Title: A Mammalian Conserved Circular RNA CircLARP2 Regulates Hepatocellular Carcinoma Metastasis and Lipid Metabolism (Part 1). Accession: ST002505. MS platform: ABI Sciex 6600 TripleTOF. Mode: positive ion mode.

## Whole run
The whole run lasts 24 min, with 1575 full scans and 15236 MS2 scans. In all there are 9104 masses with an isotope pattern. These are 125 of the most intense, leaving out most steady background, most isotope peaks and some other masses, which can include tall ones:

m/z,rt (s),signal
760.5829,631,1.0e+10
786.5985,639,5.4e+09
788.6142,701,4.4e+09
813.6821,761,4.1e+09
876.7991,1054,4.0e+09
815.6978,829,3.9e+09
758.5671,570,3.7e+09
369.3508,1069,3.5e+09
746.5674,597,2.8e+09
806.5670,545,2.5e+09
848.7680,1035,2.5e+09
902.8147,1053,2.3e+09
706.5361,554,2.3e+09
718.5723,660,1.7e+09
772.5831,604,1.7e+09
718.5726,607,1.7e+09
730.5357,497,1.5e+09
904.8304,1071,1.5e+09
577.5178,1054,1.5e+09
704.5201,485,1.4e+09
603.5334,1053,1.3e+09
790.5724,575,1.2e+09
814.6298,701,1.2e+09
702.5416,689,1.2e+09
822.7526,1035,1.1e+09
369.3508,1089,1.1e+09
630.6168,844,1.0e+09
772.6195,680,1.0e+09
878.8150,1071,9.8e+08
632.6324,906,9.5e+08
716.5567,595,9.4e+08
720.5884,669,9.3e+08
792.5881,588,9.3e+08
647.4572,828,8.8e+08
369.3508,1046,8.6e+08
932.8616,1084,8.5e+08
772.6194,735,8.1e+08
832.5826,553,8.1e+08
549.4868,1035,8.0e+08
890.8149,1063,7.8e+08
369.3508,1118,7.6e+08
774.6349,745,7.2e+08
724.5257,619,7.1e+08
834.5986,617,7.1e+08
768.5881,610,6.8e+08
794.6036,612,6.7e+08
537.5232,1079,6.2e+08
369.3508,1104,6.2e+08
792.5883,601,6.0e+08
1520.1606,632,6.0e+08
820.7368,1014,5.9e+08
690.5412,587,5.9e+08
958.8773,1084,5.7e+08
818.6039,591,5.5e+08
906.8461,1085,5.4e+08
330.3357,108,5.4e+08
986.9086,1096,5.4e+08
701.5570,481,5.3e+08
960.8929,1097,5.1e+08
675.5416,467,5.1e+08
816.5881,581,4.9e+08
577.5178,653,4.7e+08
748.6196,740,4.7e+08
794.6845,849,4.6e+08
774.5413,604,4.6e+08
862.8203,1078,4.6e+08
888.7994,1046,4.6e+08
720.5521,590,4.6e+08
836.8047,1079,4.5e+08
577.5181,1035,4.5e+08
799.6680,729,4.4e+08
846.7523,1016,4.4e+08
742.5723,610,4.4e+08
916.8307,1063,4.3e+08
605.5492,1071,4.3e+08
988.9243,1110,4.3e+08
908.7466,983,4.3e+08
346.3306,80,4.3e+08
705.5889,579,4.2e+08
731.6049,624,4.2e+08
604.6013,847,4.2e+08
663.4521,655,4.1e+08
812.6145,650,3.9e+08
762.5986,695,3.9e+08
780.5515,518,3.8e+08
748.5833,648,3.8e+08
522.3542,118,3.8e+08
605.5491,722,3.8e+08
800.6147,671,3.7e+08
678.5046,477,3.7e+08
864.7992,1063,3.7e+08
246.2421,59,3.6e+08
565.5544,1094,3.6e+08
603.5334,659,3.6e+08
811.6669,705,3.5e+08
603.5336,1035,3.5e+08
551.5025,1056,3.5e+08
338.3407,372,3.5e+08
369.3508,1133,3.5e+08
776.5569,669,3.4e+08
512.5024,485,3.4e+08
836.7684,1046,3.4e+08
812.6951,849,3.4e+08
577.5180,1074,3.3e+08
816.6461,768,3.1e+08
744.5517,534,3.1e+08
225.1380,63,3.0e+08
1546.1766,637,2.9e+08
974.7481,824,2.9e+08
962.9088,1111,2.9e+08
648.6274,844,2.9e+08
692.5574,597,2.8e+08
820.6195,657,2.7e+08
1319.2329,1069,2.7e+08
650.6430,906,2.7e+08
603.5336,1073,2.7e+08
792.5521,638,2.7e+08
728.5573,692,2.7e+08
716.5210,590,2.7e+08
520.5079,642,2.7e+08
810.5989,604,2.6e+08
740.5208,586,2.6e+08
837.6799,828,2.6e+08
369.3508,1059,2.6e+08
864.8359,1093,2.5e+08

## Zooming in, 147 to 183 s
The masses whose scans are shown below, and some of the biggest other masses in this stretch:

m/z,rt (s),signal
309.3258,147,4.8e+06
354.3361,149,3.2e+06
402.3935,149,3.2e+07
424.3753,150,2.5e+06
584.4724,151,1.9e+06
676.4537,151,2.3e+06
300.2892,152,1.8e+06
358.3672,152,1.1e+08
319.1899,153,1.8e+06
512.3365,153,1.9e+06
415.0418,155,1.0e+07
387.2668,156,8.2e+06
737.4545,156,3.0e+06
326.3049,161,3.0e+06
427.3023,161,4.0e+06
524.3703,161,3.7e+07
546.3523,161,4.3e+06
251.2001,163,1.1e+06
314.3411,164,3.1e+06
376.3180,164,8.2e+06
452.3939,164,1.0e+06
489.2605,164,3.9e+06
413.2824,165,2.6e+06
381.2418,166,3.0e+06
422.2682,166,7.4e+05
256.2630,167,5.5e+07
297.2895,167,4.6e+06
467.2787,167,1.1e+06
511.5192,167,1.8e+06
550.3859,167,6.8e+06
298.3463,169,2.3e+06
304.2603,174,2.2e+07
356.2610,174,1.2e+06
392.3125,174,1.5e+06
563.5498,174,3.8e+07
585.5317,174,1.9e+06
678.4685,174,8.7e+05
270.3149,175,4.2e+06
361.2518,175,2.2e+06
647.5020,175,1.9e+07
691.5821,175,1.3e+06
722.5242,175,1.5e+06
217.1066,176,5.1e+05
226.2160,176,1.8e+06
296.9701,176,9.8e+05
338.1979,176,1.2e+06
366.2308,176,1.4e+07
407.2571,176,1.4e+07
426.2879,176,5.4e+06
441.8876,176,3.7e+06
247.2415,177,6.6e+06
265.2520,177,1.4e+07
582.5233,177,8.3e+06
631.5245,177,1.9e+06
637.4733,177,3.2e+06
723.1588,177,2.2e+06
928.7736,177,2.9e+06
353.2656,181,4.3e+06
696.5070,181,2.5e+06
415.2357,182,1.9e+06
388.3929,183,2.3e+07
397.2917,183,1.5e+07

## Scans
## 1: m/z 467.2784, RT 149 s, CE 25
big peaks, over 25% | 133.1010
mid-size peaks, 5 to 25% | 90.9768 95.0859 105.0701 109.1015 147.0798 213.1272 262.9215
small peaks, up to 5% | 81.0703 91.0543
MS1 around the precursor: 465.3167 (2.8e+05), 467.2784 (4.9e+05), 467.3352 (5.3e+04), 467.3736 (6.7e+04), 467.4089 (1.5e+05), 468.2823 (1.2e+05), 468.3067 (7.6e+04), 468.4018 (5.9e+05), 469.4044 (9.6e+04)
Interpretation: Best ion formula, uncertain: C29H39O5+. Another ion of the same compound would help confirm this.
Peaks: 213.1272 C15H17O+ | 147.0798 C10H11O+ | 133.1010 C10H13+ | 109.1015 C8H13+ | 105.0701 C8H9+ | 95.0859 C7H11+ | 91.0543 C7H7+ | 81.0703 C6H9+

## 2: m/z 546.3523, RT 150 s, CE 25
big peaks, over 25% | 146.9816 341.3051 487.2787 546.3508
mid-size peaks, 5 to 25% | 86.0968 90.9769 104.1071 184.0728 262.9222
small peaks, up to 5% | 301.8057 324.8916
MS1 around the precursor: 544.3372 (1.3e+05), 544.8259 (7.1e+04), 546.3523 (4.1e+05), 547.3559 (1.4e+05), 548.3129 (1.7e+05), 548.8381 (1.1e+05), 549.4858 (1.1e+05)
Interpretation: Probably LPC 18:0, C26H54NO7P, as [M+Na]+.
Peaks: 546.3508 C26H54NNaO7P+ precursor | 487.2787 C23H45NaO7P+ loss of C3H9N | 341.3051 C21H41O3+ | 146.9816 C2H5NaO4P+ | 104.1071 C5H14NO+ | 86.0968 C5H12N+

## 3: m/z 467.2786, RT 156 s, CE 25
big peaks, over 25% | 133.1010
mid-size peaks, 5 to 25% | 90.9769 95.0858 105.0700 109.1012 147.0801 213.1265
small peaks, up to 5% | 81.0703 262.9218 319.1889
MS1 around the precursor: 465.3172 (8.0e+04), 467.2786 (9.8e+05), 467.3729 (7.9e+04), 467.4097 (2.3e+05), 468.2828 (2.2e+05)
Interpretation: Ranked ion formulas (unconfirmed): C29H39O5+, score 0.75. Under C29H39O5+: assigned ions: 147.0801 C10H11O+, 133.1010 C10H13+, 109.1012 C8H13+, 105.0700 C8H9+, 95.0858 C7H11+, 81.0703 C6H9+. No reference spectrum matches.

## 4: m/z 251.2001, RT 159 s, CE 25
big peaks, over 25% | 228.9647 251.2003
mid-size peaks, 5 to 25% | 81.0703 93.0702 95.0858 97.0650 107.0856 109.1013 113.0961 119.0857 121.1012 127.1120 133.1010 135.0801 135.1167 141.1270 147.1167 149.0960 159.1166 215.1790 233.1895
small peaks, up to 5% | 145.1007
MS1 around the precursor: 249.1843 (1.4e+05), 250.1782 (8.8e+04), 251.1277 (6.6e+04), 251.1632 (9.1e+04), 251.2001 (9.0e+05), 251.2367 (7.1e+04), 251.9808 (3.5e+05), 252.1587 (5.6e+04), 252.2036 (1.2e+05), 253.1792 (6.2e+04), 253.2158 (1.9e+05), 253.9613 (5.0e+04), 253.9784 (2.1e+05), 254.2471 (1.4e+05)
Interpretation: Composition C16H27O2+; not identified further.
Peaks: 251.2003 C16H27O2+ precursor | 233.1895 C16H25O+ loss of H2O | 215.1790 C16H23+ loss of 2 H2O | 149.0960 C10H13O+ loss of C6H14O | 147.1167 C11H15+ loss of C5H12O2 | 141.1270 C9H17O+ loss of C7H10O | 135.1167 C10H15+ loss of C6H12O2 | 135.0801 C9H11O+ loss of C7H16O | 133.1010 C10H13+ loss of C6H14O2 | 127.1120 C8H15O+ loss of C8H12O | 121.1012 C9H13+ loss of C7H14O2 | 119.0857 C9H11+ loss of C7H16O2 | 113.0961 C7H13O+ loss of C9H14O | 109.1013 C8H13+ loss of C8H14O2 | 107.0856 C8H11+ loss of C8H16O2 | 97.0650 C6H9O+ loss of C10H18O | 95.0858 C7H11+ loss of C9H16O2 | 93.0702 C7H9+ loss of C9H18O2 | 81.0703 C6H9+ loss of C10H18O2

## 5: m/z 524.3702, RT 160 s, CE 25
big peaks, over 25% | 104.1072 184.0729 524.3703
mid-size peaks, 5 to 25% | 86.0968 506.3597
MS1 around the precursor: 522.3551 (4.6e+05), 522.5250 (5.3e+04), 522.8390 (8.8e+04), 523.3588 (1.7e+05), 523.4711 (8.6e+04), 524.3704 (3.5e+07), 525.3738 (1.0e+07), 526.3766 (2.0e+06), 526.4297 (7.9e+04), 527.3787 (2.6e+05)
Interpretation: Elutes with scan 2, and the two masses fit one molecule, C26H54NO7P, as [M+Na]+ there and [M+H]+ here. Level 3: LPC 18:0 | C26H54NO7P | [M+H]+. The spectrum gives chain length, not branching or attachment site.
Peaks: 524.3703 C26H55NO7P+ precursor | 506.3597 C26H53NO6P+ loss of H2O | 184.0729 C5H15NO4P+ | 104.1072 C5H14NO+ | 86.0968 C5H12N+

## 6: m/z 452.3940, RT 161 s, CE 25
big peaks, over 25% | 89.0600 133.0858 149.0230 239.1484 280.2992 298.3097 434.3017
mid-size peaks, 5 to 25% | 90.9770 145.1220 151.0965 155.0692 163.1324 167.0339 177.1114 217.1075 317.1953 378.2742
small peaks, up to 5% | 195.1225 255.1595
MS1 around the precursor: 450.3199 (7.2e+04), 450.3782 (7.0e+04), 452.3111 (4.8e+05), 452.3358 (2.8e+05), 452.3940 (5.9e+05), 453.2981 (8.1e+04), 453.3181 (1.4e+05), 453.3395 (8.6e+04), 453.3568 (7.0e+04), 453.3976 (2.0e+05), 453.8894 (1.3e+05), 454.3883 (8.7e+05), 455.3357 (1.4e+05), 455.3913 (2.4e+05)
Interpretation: Best ion formula, uncertain: C24H54NO6+. The spectrum may be mixed.
Possible structures for C24H50O6 [M+NH4]+ (probability): CCCCCCCCCCCCCCOCCOCCOCCOCCOCCO 0.39 | CCCCCCCCCCCCC(C)OCCOCCOCCOCCOCCO (in silico) 0.04 | other 0.57
Peaks: 239.1484 C10H23O6+ | 195.1225 C8H19O5+ | 163.1324 C8H19O3+ | 151.0965 C6H15O4+ | 145.1220 C8H17O2+

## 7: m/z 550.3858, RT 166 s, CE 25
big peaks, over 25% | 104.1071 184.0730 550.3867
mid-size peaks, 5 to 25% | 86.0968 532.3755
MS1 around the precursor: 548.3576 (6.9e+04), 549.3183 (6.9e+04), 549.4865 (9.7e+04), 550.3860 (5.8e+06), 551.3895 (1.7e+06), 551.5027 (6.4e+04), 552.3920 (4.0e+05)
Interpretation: LPC 20:1, C28H56NO7P, [M+H]+; lysophosphatidylcholine by its class-specific fragments. Double-bond position and branching are not determined.
Peaks: 550.3867 C28H57NO7P+ precursor | 532.3755 C28H55NO6P+ loss of H2O | 184.0730 C5H15NO4P+ | 104.1071 C5H14NO+ | 86.0968 C5H12N+

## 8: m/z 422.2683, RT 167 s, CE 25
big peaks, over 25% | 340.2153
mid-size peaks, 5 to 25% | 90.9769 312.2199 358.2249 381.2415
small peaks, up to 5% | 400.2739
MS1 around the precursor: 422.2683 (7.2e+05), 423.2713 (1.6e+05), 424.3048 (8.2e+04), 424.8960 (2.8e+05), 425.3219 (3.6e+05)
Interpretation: No formula scored well. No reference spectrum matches.

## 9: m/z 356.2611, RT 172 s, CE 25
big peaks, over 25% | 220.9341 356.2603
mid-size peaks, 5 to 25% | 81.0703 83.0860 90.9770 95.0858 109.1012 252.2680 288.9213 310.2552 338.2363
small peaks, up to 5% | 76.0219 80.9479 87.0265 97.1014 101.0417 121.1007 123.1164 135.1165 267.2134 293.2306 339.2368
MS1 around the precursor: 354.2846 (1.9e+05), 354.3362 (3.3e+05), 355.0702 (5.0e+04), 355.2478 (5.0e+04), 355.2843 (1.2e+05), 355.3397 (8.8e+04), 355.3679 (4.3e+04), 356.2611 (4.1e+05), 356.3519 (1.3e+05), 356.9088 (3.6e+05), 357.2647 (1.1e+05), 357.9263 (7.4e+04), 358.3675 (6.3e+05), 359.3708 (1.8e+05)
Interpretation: Neutral losses: NH3 to 339.2368. Fragments with one fitting formula: 135.1165 C10H15+, 109.1012 C8H13+, 97.1014 C7H13+, 95.0858 C7H11+, 83.0860 C6H11+, 81.0703 C6H9+. No formula scored well. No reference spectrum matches.

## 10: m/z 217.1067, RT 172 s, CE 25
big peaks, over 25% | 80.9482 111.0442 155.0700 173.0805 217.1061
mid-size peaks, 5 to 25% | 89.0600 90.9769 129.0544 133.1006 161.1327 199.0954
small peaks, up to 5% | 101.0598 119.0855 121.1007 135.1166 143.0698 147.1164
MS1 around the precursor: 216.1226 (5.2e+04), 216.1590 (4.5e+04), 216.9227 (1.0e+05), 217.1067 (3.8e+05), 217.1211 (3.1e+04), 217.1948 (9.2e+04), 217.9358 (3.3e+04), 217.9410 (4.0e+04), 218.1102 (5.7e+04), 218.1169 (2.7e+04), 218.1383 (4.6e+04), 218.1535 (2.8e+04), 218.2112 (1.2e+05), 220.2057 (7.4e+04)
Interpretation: C10H17O5+; most likely C10H16O5 as [M+H]+. No structure assigned.
Possible structures (probability): Lactone G (AA-DEG), O=C1CCCCC(=O)OCCOCCO1 as [M+H]+ 0.29 | bis(2-hydroxyethyl) hexanedioate, O=C(CCCCC(=O)OCCO)OCCO as [M+H-H2O]+ 0.05 | other 0.66
Peaks: 217.1061 C10H17O5+ precursor | 173.0805 C8H13O4+ loss of C2H4O | 155.0700 C8H11O3+ loss of C2H6O2 | 143.0698 C7H11O3+ loss of C3H6O2 | 129.0544 C6H9O3+ loss of C4H8O2 | 121.1007 C9H13+ loss of CH4O5 | 119.0855 C9H11+ | 111.0442 C6H7O2+ loss of C4H10O3 | 101.0598 C5H9O2+ loss of C5H8O3 | 89.0600 C4H9O2+ loss of C6H8O3

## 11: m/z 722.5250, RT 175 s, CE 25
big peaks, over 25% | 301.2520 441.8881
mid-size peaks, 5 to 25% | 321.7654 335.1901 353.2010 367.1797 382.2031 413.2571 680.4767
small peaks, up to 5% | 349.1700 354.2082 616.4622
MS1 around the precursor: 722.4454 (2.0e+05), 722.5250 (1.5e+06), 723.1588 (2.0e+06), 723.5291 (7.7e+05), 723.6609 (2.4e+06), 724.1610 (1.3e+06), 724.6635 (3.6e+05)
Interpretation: Ranked ion formulas (unconfirmed): C38H78NO7P2+, score 0.10. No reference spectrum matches.

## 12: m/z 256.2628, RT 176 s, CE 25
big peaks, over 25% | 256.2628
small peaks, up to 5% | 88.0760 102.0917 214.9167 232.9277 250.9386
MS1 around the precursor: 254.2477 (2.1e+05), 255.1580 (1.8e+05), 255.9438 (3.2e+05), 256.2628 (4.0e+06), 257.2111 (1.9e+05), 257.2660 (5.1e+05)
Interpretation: C16H34NO+; most likely C16H33NO as [M+H]+. No structure assigned.

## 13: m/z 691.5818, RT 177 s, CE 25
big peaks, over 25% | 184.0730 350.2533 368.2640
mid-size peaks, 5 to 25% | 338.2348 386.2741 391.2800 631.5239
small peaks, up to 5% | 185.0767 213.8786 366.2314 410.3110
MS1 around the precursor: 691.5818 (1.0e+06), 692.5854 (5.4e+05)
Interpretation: Ranked ion formulas (unconfirmed): C38H79N2O8+, score 0.32. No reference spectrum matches.

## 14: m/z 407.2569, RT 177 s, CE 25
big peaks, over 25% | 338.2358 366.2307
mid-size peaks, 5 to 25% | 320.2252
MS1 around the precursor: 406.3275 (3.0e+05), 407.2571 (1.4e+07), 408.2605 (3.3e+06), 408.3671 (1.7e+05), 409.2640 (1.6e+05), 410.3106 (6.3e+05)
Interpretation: Ranked ion formulas (unconfirmed): C19H39N2O5S+, score 0.35. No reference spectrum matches.

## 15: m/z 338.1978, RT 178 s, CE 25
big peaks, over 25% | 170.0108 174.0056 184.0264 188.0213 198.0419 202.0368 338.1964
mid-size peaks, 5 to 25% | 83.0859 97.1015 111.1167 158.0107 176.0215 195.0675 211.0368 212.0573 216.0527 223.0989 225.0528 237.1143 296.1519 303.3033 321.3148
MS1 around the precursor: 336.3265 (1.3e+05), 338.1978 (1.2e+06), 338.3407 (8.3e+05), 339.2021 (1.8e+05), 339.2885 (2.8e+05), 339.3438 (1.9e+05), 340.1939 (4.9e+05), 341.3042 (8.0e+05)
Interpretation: Neutral losses: C3H6 to 296.1519. Fragments with one fitting formula: 111.1167 C8H15+, 97.1015 C7H13+, 83.0859 C6H11+. No formula scored well. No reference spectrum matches.

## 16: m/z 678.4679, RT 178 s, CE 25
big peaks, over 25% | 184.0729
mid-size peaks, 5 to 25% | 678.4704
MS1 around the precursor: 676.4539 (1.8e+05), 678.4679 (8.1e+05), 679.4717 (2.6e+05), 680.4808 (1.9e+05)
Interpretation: C35H69NO9P+; most likely C35H69NO9P as [M]+. No structure assigned.
Peaks: 678.4704 C35H69NO9P+ precursor | 184.0729 C5H15NO4P+

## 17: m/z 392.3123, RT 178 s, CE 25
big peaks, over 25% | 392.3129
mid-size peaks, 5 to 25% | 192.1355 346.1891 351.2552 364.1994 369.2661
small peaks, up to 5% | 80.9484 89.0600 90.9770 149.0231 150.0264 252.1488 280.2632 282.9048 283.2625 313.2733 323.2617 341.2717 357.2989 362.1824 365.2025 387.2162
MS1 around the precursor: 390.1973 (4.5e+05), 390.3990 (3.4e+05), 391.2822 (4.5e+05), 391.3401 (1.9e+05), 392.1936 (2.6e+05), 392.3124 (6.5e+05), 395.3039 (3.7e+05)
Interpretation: Best ion formula, uncertain: C22H43NNaO3+. Another ion of the same compound would help confirm this.

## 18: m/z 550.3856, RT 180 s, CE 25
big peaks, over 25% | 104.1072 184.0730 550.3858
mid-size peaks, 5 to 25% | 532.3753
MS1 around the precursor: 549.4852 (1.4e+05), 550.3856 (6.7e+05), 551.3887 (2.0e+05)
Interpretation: Fragments are those of a lysophosphatidylcholine. Mass fits LPC 20:1, C28H56NO7P, as [M+H]+.
Peaks: 550.3858 C28H57NO7P+ precursor | 532.3753 C28H55NO6P+ loss of H2O | 184.0730 C5H15NO4P+ | 104.1072 C5H14NO+

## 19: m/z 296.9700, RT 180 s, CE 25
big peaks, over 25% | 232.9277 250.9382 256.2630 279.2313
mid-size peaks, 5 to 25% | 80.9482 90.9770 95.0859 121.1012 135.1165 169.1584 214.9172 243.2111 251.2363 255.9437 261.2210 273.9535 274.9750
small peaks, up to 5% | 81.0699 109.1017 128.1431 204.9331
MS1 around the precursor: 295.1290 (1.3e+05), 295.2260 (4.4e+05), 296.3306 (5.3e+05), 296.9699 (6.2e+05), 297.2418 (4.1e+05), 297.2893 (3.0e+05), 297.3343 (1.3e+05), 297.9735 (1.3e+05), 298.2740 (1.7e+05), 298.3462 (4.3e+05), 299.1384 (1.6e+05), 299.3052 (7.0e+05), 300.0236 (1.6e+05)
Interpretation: Fragments with one fitting formula: 95.0859 C7H11+. No formula scored well. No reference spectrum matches. The spectrum may be mixed.

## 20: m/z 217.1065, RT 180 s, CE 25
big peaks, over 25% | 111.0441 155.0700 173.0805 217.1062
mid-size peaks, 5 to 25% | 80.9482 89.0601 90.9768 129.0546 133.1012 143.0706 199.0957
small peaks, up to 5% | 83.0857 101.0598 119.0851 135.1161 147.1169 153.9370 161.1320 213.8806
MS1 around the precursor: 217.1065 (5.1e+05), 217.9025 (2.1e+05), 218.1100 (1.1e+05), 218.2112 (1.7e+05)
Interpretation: Composition C10H17O5+; not identified further.
Peaks: 217.1062 C10H17O5+ precursor | 199.0957 C10H15O4+ loss of H2O | 173.0805 C8H13O4+ loss of C2H4O | 155.0700 C8H11O3+ loss of C2H6O2 | 143.0706 C7H11O3+ loss of C3H6O2 | 129.0546 C6H9O3+ loss of C4H8O2 | 119.0851 C9H11+ | 111.0441 C6H7O2+ loss of C4H10O3 | 101.0598 C5H9O2+ loss of C5H8O3 | 89.0601 C4H9O2+ loss of C6H8O3 | 83.0857 C6H11+ loss of C4H6O5

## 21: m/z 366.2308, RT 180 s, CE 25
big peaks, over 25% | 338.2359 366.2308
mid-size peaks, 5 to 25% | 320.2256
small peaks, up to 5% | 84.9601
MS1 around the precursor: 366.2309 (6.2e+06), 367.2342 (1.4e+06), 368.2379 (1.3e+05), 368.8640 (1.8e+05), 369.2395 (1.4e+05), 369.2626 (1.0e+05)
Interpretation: Neutral losses: CO to 338.2359, CH2O2 to 320.2256. Ranked ion formulas (unconfirmed): C17H36NO5S+, score 0.10. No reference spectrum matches.

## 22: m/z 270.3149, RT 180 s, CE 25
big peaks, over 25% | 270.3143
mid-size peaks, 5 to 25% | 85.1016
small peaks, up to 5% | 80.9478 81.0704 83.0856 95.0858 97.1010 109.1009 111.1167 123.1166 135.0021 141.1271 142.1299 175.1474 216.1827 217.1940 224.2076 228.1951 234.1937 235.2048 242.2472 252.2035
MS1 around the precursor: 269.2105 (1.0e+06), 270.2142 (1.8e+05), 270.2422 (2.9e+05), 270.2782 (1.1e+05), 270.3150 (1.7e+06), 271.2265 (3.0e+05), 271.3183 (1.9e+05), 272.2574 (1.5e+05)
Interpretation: Composition C18H40N+; not identified further.

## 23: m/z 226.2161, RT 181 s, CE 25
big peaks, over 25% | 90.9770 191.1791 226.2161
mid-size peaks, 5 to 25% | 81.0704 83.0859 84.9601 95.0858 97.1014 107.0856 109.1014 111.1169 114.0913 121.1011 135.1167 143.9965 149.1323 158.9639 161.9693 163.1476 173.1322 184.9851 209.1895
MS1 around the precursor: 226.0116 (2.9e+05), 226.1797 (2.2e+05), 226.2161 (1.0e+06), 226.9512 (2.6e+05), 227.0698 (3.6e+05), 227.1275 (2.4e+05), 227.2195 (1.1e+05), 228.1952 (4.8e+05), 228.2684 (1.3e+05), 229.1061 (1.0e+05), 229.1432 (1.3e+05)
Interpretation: Best ion formula, uncertain: C14H28NO+.
Peaks: 226.2161 C14H28NO+ precursor | 209.1895 C14H25O+ loss of NH3 | 191.1791 C14H23+ loss of H2O + NH3 | 163.1476 C12H19+ | 149.1323 C11H17+ | 121.1011 C9H13+ | 114.0913 C6H12NO+ loss of C8H16 | 111.1169 C8H15+ loss of C6H13NO | 109.1014 C8H13+ loss of C6H15NO | 107.0856 C8H11+ | 97.1014 C7H13+ loss of C7H15NO | 95.0858 C7H11+ loss of C7H17NO | 83.0859 C6H11+ loss of C8H17NO | 81.0704 C6H9+ loss of C8H19NO

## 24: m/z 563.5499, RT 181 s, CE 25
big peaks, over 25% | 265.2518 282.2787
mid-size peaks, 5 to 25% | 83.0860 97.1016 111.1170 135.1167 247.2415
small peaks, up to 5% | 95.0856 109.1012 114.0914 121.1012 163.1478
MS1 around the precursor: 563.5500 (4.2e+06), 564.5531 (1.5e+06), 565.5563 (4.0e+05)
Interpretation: Composition C36H71N2O2+; not identified further. Class: Fatty Acyls.
Peaks: 282.2787 C18H36NO+ | 247.2415 C18H31+ | 163.1478 C12H19+ | 135.1167 C10H15+ | 121.1012 C9H13+ | 114.0914 C6H12NO+ | 111.1170 C8H15+ | 109.1012 C8H13+ | 97.1016 C7H13+ | 95.0856 C7H11+ | 83.0860 C6H11+

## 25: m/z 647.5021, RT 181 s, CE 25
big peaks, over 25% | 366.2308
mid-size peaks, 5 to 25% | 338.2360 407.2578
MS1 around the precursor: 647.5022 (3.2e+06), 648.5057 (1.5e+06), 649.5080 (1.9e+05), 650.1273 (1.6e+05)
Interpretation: Ranked ion formulas (unconfirmed): C35H71N2O6S+, score 0.10. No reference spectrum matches.

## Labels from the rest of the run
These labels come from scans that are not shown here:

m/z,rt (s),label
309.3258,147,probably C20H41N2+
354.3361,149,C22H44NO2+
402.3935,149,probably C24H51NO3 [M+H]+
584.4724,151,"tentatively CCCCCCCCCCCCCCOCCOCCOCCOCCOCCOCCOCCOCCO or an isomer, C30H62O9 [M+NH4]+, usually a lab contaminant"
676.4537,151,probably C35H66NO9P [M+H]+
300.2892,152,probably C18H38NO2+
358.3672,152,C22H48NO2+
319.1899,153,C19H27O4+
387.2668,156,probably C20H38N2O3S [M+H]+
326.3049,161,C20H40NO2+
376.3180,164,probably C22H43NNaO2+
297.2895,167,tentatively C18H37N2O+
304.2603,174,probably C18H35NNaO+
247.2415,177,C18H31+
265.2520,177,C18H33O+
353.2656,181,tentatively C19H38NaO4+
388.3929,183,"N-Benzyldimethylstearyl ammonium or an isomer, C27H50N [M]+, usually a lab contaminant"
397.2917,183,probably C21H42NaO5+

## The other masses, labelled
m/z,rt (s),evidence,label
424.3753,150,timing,probably [M+Na]+ of the molecule that gives 402.3935 (C24H51NO3)
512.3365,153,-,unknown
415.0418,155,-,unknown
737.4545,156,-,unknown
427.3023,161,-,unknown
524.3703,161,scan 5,"LPC 18:0, C26H54NO7P [M+H]+"
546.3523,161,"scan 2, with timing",probably [M+Na]+ of the molecule that gives 524.3703 (LPC 18:0)
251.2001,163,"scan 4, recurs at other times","C16H27O2+ (perhaps background, or a peak's tail)"
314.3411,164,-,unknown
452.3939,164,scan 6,tentatively C24H54NO6+ (the spectrum may be mixed)
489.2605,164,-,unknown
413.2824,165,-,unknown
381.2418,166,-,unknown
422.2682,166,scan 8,unknown
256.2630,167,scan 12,probably C16H33NO [M+H]+
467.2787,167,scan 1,tentatively C29H39O5+
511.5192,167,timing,probably [2M+H]+ of the molecule that gives 256.2630 (C16H33NO)
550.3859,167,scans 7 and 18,"LPC 20:1, C28H56NO7P [M+H]+"
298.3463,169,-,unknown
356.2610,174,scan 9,unknown
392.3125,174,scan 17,tentatively C22H43NNaO3+
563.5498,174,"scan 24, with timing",probably [2M+H]+ of the molecule that gives 304.2603 (C18H35NO)
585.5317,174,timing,probably [2M+Na]+ of the molecule that gives 304.2603 (C18H35NO)
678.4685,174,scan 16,probably C35H69NO9P [M]+
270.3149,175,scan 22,probably C18H40N+
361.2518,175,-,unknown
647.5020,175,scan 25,unknown
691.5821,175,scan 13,unknown
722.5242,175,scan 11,unknown
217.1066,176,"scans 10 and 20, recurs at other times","probably C10H16O5 [M+H]+ (perhaps background, or a peak's tail)"
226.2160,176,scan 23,tentatively C14H28NO+
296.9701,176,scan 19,unknown
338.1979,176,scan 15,unknown
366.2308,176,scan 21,unknown
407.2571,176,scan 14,unknown
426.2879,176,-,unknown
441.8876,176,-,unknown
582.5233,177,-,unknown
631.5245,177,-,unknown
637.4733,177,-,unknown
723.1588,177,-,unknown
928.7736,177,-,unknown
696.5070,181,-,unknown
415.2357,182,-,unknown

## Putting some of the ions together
- At 149 s, 2 masses probably come from one molecule, C24H51NO3: 402.3935 [M+H]+ and 424.3753 [M+Na]+.
- At 161 s, 2 masses probably come from one molecule, LPC 18:0 (C26H54NO7P): 524.3703 [M+H]+ and 546.3523 [M+Na]+.
- At 167 s, 2 masses probably come from one molecule, C16H33NO: 256.2630 [M+H]+ and 511.5192 [2M+H]+.
- At 174 s, 3 masses probably come from one molecule, C18H35NO: 304.2603 [M+Na]+, 563.5498 [2M+H]+ and 585.5317 [2M+Na]+.